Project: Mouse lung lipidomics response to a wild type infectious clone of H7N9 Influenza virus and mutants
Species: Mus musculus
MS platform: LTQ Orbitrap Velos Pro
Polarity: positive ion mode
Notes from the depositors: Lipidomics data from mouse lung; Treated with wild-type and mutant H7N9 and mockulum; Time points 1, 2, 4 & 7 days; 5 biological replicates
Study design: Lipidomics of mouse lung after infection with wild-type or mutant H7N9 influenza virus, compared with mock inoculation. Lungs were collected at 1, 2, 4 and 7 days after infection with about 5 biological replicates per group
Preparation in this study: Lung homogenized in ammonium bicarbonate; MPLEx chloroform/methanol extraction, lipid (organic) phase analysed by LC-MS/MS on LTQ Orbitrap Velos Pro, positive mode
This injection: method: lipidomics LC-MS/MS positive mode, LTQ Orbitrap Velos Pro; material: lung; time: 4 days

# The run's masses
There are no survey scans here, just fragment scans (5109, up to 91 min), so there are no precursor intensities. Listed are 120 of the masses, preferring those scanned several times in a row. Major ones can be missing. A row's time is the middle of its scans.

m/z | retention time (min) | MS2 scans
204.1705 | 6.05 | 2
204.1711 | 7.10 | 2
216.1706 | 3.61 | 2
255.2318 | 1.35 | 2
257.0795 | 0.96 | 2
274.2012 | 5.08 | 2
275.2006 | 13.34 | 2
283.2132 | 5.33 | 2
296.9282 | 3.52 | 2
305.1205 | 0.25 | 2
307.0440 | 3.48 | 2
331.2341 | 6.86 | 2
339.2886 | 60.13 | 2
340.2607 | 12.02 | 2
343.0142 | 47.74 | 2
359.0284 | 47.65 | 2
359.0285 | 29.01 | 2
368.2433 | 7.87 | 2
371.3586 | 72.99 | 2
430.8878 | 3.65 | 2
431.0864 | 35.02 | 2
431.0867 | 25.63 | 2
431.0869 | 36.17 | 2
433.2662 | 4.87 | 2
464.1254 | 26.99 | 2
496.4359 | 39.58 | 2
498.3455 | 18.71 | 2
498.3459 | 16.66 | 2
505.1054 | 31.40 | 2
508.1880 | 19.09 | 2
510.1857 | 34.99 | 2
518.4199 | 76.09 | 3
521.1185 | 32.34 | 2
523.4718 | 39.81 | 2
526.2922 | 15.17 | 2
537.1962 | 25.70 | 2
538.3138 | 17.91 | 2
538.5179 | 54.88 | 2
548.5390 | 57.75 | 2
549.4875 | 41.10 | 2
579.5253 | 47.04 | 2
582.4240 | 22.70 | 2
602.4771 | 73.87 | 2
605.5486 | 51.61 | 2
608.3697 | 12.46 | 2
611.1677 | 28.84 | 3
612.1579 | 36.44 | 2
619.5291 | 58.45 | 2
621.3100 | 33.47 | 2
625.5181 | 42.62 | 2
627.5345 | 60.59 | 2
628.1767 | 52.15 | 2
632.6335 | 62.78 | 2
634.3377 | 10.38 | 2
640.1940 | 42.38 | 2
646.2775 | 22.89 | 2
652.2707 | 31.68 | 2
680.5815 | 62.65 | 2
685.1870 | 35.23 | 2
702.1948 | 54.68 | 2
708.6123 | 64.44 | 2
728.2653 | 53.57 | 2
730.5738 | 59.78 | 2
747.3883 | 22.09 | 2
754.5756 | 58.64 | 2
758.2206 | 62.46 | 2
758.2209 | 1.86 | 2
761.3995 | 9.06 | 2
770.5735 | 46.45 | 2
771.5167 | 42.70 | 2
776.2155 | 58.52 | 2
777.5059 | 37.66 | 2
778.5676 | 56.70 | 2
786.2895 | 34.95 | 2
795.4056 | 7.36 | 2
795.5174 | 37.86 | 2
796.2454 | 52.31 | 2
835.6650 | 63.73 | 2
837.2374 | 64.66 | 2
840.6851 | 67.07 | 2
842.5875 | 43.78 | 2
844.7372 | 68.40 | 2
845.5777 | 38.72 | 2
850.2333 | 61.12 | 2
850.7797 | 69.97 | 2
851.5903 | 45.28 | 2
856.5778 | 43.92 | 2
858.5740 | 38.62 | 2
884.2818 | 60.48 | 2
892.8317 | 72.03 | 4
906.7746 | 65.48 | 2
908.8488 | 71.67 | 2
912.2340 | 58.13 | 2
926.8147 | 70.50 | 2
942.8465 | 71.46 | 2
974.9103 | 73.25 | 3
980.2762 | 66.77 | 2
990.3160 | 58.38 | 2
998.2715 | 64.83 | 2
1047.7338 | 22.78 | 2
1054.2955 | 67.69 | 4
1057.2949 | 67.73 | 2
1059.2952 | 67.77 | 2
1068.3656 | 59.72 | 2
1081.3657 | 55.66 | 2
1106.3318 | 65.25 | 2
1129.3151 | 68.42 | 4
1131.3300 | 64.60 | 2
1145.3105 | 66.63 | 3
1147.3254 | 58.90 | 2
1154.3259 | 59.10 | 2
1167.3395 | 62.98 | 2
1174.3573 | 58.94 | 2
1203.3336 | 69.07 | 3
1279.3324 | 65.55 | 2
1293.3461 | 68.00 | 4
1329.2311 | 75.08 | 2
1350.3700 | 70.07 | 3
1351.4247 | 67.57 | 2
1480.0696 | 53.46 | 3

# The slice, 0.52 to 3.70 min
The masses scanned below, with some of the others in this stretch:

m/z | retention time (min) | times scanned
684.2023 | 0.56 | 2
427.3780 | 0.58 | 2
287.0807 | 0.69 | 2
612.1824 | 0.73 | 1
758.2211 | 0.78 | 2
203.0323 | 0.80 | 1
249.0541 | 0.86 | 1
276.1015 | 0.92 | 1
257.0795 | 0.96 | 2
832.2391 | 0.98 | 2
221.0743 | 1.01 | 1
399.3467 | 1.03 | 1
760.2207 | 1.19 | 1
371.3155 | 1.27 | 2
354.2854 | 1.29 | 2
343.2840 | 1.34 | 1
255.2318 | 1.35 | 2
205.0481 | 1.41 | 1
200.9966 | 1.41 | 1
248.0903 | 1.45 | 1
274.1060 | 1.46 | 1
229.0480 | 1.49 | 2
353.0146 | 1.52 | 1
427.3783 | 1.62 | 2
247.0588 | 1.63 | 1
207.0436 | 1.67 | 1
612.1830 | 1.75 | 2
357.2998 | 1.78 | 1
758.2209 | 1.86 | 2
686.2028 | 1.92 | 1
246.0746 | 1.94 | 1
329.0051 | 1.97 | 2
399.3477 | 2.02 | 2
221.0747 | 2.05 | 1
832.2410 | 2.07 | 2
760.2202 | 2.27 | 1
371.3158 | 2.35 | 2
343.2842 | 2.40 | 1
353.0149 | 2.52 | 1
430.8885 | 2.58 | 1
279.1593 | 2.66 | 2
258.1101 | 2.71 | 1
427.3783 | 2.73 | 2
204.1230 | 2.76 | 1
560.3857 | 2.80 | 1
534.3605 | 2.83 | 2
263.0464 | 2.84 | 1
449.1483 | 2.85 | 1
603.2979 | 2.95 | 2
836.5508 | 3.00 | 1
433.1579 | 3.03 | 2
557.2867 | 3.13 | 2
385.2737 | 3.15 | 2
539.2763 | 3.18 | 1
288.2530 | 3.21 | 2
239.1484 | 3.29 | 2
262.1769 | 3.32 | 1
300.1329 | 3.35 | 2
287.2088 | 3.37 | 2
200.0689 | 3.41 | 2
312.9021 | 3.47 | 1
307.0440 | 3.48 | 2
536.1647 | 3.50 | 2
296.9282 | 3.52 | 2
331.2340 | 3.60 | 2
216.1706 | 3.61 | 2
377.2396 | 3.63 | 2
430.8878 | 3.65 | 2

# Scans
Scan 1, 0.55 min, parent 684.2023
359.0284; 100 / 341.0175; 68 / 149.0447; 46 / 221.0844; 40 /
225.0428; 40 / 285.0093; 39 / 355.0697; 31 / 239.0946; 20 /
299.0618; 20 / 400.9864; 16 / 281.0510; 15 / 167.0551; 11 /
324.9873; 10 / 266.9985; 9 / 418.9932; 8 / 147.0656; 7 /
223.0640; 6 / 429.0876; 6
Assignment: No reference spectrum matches. No confident formula. By mass alone: 149.0447 C5H9O5+, 147.0656 C6H11O4+.

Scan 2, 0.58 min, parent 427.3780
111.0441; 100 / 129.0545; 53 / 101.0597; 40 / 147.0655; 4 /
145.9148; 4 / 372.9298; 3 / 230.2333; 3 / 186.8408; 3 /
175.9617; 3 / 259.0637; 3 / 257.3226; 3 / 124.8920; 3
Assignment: Ion C26H51O4+, likely [M+H]+ of C26H50O4; structure open. (p = 0.99).
Peak formulas, by exact mass:
101.0597: C5H9O2+
111.0441: C6H7O2+
129.0545: C6H9O3+
147.0655: C6H11O4+
Chance of each structure for C26H50O4 [M+H]+:
0.21 bis(8-methylnonyl) hexanedioate, CC(C)CCCCCCCOC(=O)CCCCC(=O)OCCCCCCCC(C)C
0.08 didecyl hexanedioate, CCCCCCCCCCOC(=O)CCCCC(=O)OCCCCCCCCCC
0.03 bis(5-methyl-2-propan-2-ylhexyl) hexanedioate, CC(C)CCC(COC(=O)CCCCC(=O)OCC(CCC(C)C)C(C)C)C(C)C
0.68 other

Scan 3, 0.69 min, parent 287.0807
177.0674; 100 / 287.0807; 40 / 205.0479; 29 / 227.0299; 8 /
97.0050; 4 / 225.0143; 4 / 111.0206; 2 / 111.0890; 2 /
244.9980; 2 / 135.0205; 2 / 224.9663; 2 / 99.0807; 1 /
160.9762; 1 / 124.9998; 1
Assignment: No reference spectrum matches. Ranked ion formulas (unconfirmed): C9H21O6P2+, score 0.23.

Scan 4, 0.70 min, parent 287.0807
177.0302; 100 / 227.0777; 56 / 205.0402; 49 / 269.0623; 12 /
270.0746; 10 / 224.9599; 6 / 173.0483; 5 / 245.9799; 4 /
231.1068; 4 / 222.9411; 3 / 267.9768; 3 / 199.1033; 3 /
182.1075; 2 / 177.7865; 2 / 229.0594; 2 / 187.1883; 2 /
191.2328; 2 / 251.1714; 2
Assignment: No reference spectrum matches. Ranked ion formulas (unconfirmed): C10H15N4O4S+, score 0.19.

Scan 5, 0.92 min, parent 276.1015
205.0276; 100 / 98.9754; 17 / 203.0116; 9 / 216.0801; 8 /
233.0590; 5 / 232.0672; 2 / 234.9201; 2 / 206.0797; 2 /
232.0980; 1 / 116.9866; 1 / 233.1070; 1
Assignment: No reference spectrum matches. Ranked ion formulas (unconfirmed): C10H18N3O4S+, score 0.17.

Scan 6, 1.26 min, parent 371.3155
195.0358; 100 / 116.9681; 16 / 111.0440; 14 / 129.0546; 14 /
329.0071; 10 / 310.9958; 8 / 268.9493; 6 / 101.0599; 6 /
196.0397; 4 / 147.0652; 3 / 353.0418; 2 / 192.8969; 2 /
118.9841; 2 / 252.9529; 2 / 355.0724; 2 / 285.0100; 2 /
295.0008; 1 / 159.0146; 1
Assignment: The ion is C22H43O4+. Much of the strong signal is not assigned to this ion.

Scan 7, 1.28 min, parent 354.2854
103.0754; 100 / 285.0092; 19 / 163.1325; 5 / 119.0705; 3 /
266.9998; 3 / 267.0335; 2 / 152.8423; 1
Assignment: Ion formula probably C17H40NO6+. (p = 0.68).
Peak formulas, by exact mass:
103.0754: C5H11O2+
163.1325: C8H19O3+ loss of C9H21NO3
Chance of each structure for C17H36O6 [M+NH4]+:
0.31 CCCCOCCOCCOCOCCOCCOCCCC
0.69 other

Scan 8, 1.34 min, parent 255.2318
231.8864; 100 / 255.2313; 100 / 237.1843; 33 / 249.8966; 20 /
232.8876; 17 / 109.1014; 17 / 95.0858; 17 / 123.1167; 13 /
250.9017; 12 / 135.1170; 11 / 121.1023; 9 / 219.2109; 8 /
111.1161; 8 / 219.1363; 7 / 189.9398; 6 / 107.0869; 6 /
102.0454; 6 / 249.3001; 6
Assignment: Ion formula probably C16H31O2+. This spectrum alone may not be enough to confirm it.

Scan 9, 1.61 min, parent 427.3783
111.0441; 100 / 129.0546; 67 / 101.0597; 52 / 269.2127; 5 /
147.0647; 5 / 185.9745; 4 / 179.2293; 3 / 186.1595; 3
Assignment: Ion C26H51O4+, likely [M+H]+ of C26H50O4; structure open. (p = 0.99).
Peak formulas, by exact mass:
101.0597: C5H9O2+
111.0441: C6H7O2+
129.0546: C6H9O3+
147.0647: C6H11O4+
Chance of each structure for C26H50O4 [M+H]+:
0.21 bis(8-methylnonyl) hexanedioate, CC(C)CCCCCCCOC(=O)CCCCC(=O)OCCCCCCCC(C)C
0.08 didecyl hexanedioate, CCCCCCCCCCOC(=O)CCCCC(=O)OCCCCCCCCCC
0.03 bis(5-methyl-2-propan-2-ylhexyl) hexanedioate, CC(C)CCC(COC(=O)CCCCC(=O)OCC(CCC(C)C)C(C)C)C(C)C
0.68 other

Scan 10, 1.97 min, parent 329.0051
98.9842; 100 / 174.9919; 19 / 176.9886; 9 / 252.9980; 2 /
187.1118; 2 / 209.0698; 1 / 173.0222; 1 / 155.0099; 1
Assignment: Ion formula probably C9H19Cl3O4P+. What was isolated is the M+2 isotope of that ion. (p = 0.65)

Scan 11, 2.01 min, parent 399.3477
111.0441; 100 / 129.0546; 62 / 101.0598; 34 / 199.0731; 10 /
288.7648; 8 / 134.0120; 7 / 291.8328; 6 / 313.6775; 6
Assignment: Ion C24H47O4+, likely [M+H]+ of C24H46O4; structure open. (p = 0.97).
Peak formulas, by exact mass:
101.0598: C5H9O2+
111.0441: C6H7O2+
129.0546: C6H9O3+
Chance of each structure for C24H46O4 [M+H]+:
0.16 bis(7-methyloctyl) hexanedioate, CC(C)CCCCCCOC(=O)CCCCC(=O)OCCCCCCC(C)C
0.04 6-octadecoxy-6-oxohexanoic acid, CCCCCCCCCCCCCCCCCCOC(=O)CCCCC(=O)O
0.80 other

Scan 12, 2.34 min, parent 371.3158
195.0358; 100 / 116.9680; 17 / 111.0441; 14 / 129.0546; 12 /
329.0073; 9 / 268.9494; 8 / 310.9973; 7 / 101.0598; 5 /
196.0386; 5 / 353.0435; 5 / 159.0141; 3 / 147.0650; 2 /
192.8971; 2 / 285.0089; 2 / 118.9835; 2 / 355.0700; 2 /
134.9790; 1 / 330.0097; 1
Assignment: The ion is C22H43O4+. Much of the strong signal is not assigned to this ion.

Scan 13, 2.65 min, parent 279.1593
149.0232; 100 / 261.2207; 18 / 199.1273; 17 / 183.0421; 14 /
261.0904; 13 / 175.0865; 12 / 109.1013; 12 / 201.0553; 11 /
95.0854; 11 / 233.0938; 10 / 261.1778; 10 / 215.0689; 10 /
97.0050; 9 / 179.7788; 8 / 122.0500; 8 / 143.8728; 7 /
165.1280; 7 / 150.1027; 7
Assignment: Ion C16H23O4+, likely [M+H]+ of C16H22O4; structure open. (p = 0.71). Class: Benzene and substituted derivatives.
Peak formulas, by exact mass:
95.0854: C7H11+ loss of C9H12O4
109.1013: C8H13+ loss of C8H10O4
149.0232: C8H5O3+ loss of C8H18O
165.1280: C11H17O+ loss of C5H6O3

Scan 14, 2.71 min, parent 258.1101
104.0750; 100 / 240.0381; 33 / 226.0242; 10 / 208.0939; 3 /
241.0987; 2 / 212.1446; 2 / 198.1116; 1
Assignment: Ion formula probably C8H21NO6P+. (p = 0.63)

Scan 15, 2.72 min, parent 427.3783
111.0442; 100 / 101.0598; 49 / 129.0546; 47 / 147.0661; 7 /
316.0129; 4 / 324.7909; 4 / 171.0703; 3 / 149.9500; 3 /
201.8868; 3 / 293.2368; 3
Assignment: Ion C26H51O4+, likely [M+H]+ of C26H50O4; structure open. (p = 0.99).
Peak formulas, by exact mass:
101.0598: C5H9O2+
111.0442: C6H7O2+
129.0546: C6H9O3+
147.0661: C6H11O4+
Chance of each structure for C26H50O4 [M+H]+:
0.21 bis(8-methylnonyl) hexanedioate, CC(C)CCCCCCCOC(=O)CCCCC(=O)OCCCCCCCC(C)C
0.08 didecyl hexanedioate, CCCCCCCCCCOC(=O)CCCCC(=O)OCCCCCCCCCC
0.03 bis(5-methyl-2-propan-2-ylhexyl) hexanedioate, CC(C)CCC(COC(=O)CCCCC(=O)OCC(CCC(C)C)C(C)C)C(C)C
0.68 other

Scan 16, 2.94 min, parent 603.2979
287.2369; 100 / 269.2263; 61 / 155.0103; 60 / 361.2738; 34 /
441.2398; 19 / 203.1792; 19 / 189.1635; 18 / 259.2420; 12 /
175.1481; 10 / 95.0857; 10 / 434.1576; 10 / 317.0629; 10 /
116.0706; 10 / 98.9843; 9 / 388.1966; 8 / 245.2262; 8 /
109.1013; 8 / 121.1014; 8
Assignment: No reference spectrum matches. No confident formula. By mass alone: 121.1014 C9H13+, 116.0706 C5H10NO2+, 109.1013 C8H13+, 95.0857 C7H11+.

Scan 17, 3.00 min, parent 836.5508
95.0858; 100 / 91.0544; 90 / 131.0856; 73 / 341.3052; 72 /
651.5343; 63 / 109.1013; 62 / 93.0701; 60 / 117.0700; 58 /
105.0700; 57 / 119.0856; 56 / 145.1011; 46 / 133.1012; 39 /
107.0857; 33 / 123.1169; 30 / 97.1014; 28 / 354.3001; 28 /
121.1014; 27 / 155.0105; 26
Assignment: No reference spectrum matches. No confident formula. By mass alone: 145.1011 C11H13+, 133.1012 C10H13+, 131.0856 C10H11+, 123.1169 C9H15+, 121.1014 C9H13+, 119.0856 C9H11+, 117.0700 C9H9+, 109.1013 C8H13+, 107.0857 C8H11+, 105.0700 C8H9+, 97.1014 C7H13+, 95.0858 C7H11+, 93.0701 C7H9+, 91.0544 C7H7+. Often a marker: 91.0544 (benzyl or tropylium); isomers are possible.

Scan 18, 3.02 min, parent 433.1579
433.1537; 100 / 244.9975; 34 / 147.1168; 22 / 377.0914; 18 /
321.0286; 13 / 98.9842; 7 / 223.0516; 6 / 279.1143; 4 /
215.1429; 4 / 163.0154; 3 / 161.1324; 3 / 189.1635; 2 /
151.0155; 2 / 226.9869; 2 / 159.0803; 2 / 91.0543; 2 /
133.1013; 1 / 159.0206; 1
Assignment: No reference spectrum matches. No confident formula. By mass alone: 161.1324 C12H17+, 147.1168 C11H15+.

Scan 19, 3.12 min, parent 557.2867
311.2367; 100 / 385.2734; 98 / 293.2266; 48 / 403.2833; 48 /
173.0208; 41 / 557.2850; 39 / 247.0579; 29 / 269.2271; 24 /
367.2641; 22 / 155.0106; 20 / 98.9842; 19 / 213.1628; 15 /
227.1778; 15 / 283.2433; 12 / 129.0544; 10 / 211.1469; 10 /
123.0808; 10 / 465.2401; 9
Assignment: Probably LPG 22:6, C28H45O9P, as [M+H]+. (p = 0.84).
Peak formulas, by exact mass:
98.9842: H4O4P+
123.0808: C8H11O+
129.0544: C6H9O3+
155.0106: C3H8O5P+
173.0208: C3H10O6P+
211.1469: C9H24O3P+
247.0579: C6H16O8P+
269.2271: C20H29+
283.2433: C21H31+
293.2266: C22H29+
311.2367: C22H31O+
367.2641: C25H35O2+
385.2734: C25H37O3+ loss of C3H9O6P
403.2833: C25H39O4+ loss of C3H7O5P
465.2401: C25H38O6P+ loss of C3H8O3
557.2850: precursor

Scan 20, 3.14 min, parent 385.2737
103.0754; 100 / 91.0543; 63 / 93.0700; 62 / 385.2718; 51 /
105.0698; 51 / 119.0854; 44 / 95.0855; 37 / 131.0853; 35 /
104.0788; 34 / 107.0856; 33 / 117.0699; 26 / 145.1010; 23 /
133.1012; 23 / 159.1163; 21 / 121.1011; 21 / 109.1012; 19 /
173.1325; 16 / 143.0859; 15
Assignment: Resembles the [M+H]+ spectrum of FA 20:5 amide of valine (m/z 402.3003); the precursor differs by -H3N. (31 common, 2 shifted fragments) Ion formula C25H37O3+. The link is tentative.
Peak formulas, by exact mass:
91.0543: C7H7+
93.0700: C7H9+
95.0855: C7H11+
105.0698: C8H9+
107.0856: C8H11+
109.1012: C8H13+
117.0699: C9H9+
119.0854: C9H11+
121.1011: C9H13+
131.0853: C10H11+
133.1012: C10H13+
143.0859: C11H11+
145.1010: C11H13+
159.1163: C12H15+
173.1325: C13H17+
385.2718: precursor

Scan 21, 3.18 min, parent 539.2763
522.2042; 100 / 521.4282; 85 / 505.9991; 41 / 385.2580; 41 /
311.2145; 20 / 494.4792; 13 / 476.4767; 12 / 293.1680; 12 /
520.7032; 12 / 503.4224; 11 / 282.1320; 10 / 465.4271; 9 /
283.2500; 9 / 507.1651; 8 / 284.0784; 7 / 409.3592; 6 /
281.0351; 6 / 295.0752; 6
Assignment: Ion formula probably C28H44O8P+. This ion alone may not settle the call. Much of the strong signal is not assigned to this ion.

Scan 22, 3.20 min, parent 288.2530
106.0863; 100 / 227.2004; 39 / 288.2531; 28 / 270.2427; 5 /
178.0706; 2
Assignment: [M+H]+ of C16H33NO3; probably Lauryl diethanolamide, CCCCCCCCCCCC(=O)N(CCO)CCO or a near isomer. (p = 0.83).
Peak formulas, by exact mass:
106.0863: C4H12NO2+ loss of C12H22O
227.2004: C14H27O2+ loss of C2H7NO
270.2427: C16H32NO2+ loss of H2O
288.2531: precursor
Chance of each structure for C16H33NO3 [M+H]+:
0.43 Lauryl diethanolamide, CCCCCCCCCCCC(=O)N(CCO)CCO
0.57 other

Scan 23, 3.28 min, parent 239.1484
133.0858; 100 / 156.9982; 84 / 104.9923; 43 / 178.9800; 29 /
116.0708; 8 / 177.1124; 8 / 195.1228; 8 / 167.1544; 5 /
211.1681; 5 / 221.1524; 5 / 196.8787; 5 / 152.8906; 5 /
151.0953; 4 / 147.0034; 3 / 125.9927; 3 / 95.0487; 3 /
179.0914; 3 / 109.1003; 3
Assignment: [M+H]+ of C10H22O6, probably pentaethylene glycol, OCCOCCOCCOCCOCCO.

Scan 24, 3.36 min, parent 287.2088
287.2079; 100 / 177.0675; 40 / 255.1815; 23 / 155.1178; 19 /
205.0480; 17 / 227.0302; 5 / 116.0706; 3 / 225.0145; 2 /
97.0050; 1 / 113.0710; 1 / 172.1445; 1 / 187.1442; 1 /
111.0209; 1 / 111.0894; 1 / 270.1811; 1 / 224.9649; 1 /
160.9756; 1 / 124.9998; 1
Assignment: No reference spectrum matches. No confident formula. By mass alone: 155.1178 C8H15N2O+, 116.0706 C5H10NO2+.

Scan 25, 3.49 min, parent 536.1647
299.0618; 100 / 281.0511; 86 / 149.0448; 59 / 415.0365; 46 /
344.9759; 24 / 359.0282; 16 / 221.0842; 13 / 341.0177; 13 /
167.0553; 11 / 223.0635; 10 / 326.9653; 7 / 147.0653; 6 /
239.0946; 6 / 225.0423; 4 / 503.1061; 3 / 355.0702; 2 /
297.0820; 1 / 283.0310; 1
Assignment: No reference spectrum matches. No confident formula. By mass alone: 149.0448 C5H9O5+, 147.0653 C6H11O4+.

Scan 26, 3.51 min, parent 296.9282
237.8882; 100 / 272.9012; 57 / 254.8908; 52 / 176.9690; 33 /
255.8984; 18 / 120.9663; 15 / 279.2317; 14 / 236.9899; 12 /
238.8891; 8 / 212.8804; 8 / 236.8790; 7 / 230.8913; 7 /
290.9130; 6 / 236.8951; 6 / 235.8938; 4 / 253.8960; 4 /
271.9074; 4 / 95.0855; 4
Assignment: Reads as inorganic or metal-containing ion. (p = 0.80)

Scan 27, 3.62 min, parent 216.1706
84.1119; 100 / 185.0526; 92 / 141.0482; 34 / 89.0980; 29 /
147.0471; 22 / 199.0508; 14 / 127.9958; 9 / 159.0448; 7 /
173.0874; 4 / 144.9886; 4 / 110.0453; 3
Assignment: The ion is C10H22N3O2+. This scan alone may not settle the call. Much of the strong signal is not assigned to this ion.

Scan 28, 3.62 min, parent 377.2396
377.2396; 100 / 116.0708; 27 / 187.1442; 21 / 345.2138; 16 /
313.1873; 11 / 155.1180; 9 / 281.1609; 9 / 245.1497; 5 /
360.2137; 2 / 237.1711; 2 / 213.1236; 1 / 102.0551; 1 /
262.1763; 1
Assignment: [M+H]+ of C16H32N4O6; best candidate, uncertain: COC(=O)NCCCNCCCCN(CCCNC(=O)OC)C(=O)OC. (p = 0.70).
Peak formulas, by exact mass:
116.0708: C5H10NO2+
155.1180: C8H15N2O+
187.1442: C9H19N2O2+ loss of C7H14N2O4
245.1497: C11H21N2O4+ loss of C5H12N2O2
281.1609: C13H21N4O3+
313.1873: C14H25N4O4+
345.2138: C15H29N4O5+ loss of CH4O
360.2137: C16H30N3O6+ loss of NH3
377.2396: precursor
Chance of each structure for C16H32N4O6 [M+H]+:
0.70 COC(=O)NCCCNCCCCN(CCCNC(=O)OC)C(=O)OC
0.30 other

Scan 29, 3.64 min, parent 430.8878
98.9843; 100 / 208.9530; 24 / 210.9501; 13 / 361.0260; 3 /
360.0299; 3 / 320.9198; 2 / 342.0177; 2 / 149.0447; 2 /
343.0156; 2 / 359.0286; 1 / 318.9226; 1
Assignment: Reads as inorganic or metal-containing ion. (p = 0.80)

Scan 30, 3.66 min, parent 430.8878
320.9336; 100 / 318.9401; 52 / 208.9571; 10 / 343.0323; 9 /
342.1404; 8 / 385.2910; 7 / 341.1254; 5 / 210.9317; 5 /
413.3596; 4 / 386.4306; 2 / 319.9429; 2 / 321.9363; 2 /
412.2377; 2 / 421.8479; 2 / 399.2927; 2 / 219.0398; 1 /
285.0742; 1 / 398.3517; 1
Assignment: Reads as inorganic or metal-containing ion. This scan alone may not settle the call. (p = 0.78)

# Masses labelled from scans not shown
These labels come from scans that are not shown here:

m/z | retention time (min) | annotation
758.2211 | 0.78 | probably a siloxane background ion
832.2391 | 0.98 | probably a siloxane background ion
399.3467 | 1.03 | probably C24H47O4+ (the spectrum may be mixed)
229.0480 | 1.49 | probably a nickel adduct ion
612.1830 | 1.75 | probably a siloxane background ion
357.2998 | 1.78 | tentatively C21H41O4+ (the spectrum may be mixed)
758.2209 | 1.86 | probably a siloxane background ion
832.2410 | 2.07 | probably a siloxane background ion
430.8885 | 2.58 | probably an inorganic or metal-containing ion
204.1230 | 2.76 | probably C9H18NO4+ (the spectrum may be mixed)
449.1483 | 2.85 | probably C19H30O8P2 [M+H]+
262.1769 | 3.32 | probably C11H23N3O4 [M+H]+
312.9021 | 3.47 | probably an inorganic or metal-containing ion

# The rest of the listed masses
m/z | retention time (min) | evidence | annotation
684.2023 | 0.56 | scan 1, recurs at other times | not assigned (perhaps background, or a peak's tail)
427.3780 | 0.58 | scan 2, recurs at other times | probably C26H50O4 [M+H]+ (perhaps background, or a peak's tail)
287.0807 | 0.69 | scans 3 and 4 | not assigned
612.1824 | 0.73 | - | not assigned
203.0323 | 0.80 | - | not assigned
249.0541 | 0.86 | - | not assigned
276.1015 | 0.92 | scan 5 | not assigned
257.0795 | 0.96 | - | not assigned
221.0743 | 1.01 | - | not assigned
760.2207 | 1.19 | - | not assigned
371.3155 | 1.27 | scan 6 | probably C22H43O4+ (the spectrum may be mixed)
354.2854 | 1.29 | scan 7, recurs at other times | tentatively C17H40NO6+ (perhaps background, or a peak's tail)
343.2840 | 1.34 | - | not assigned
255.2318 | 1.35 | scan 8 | tentatively C16H31O2+
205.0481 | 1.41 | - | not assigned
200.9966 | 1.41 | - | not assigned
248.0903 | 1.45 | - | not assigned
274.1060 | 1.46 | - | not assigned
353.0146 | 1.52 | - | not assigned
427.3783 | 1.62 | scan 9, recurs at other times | probably C26H50O4 [M+H]+ (perhaps background, or a peak's tail)
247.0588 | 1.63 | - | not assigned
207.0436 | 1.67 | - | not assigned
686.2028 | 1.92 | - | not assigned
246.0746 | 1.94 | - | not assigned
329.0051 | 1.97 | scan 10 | perhaps an isotope peak of C9H19Cl3O4P+
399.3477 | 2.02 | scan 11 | probably C24H46O4 [M+H]+
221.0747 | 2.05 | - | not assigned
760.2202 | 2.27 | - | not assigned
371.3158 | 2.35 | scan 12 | probably C22H43O4+ (the spectrum may be mixed)
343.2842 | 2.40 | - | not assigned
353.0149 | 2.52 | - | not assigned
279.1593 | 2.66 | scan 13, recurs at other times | probably C16H22O4 [M+H]+ (perhaps background, or a peak's tail)
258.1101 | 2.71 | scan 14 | tentatively C8H21NO6P+
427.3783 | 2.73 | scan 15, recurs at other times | probably C26H50O4 [M+H]+ (perhaps background, or a peak's tail)
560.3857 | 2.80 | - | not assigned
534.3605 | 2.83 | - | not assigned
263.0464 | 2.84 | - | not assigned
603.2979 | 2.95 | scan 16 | not assigned
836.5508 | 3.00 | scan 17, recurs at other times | not assigned (perhaps background, or a peak's tail)
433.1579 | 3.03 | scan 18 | not assigned
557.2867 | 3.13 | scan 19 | likely LPG 22:6, C28H45O9P [M+H]+
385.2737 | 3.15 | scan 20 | C25H37O3+
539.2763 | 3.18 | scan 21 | tentatively C28H44O8P+ (the spectrum may be mixed)
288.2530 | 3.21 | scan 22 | likely Lauryl diethanolamide or an isomer, C16H33NO3 [M+H]+, usually a lab contaminant
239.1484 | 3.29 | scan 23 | likely pentaethylene glycol, C10H22O6 [M+H]+, usually a lab contaminant
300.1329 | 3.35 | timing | probably [M+K]+ of the molecule that gives 262.1769 (C11H23N3O4)
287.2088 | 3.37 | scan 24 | not assigned
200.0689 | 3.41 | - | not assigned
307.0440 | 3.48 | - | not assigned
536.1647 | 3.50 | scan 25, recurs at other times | not assigned (perhaps background, or a peak's tail)
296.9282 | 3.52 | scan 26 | probably an inorganic or metal-containing ion
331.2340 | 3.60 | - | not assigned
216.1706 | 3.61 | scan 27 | probably C10H22N3O2+ (the spectrum may be mixed)
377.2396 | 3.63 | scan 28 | tentatively COC(=O)NCCCNCCCCN(CCCNC(=O)OC)C(=O)OC, C16H32N4O6 [M+H]+
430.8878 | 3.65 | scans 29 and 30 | probably an inorganic or metal-containing ion

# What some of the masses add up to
- At 3.32 min, 2 masses probably come from one molecule, C11H23N3O4: 262.1769 [M+H]+ and 300.1329 [M+K]+.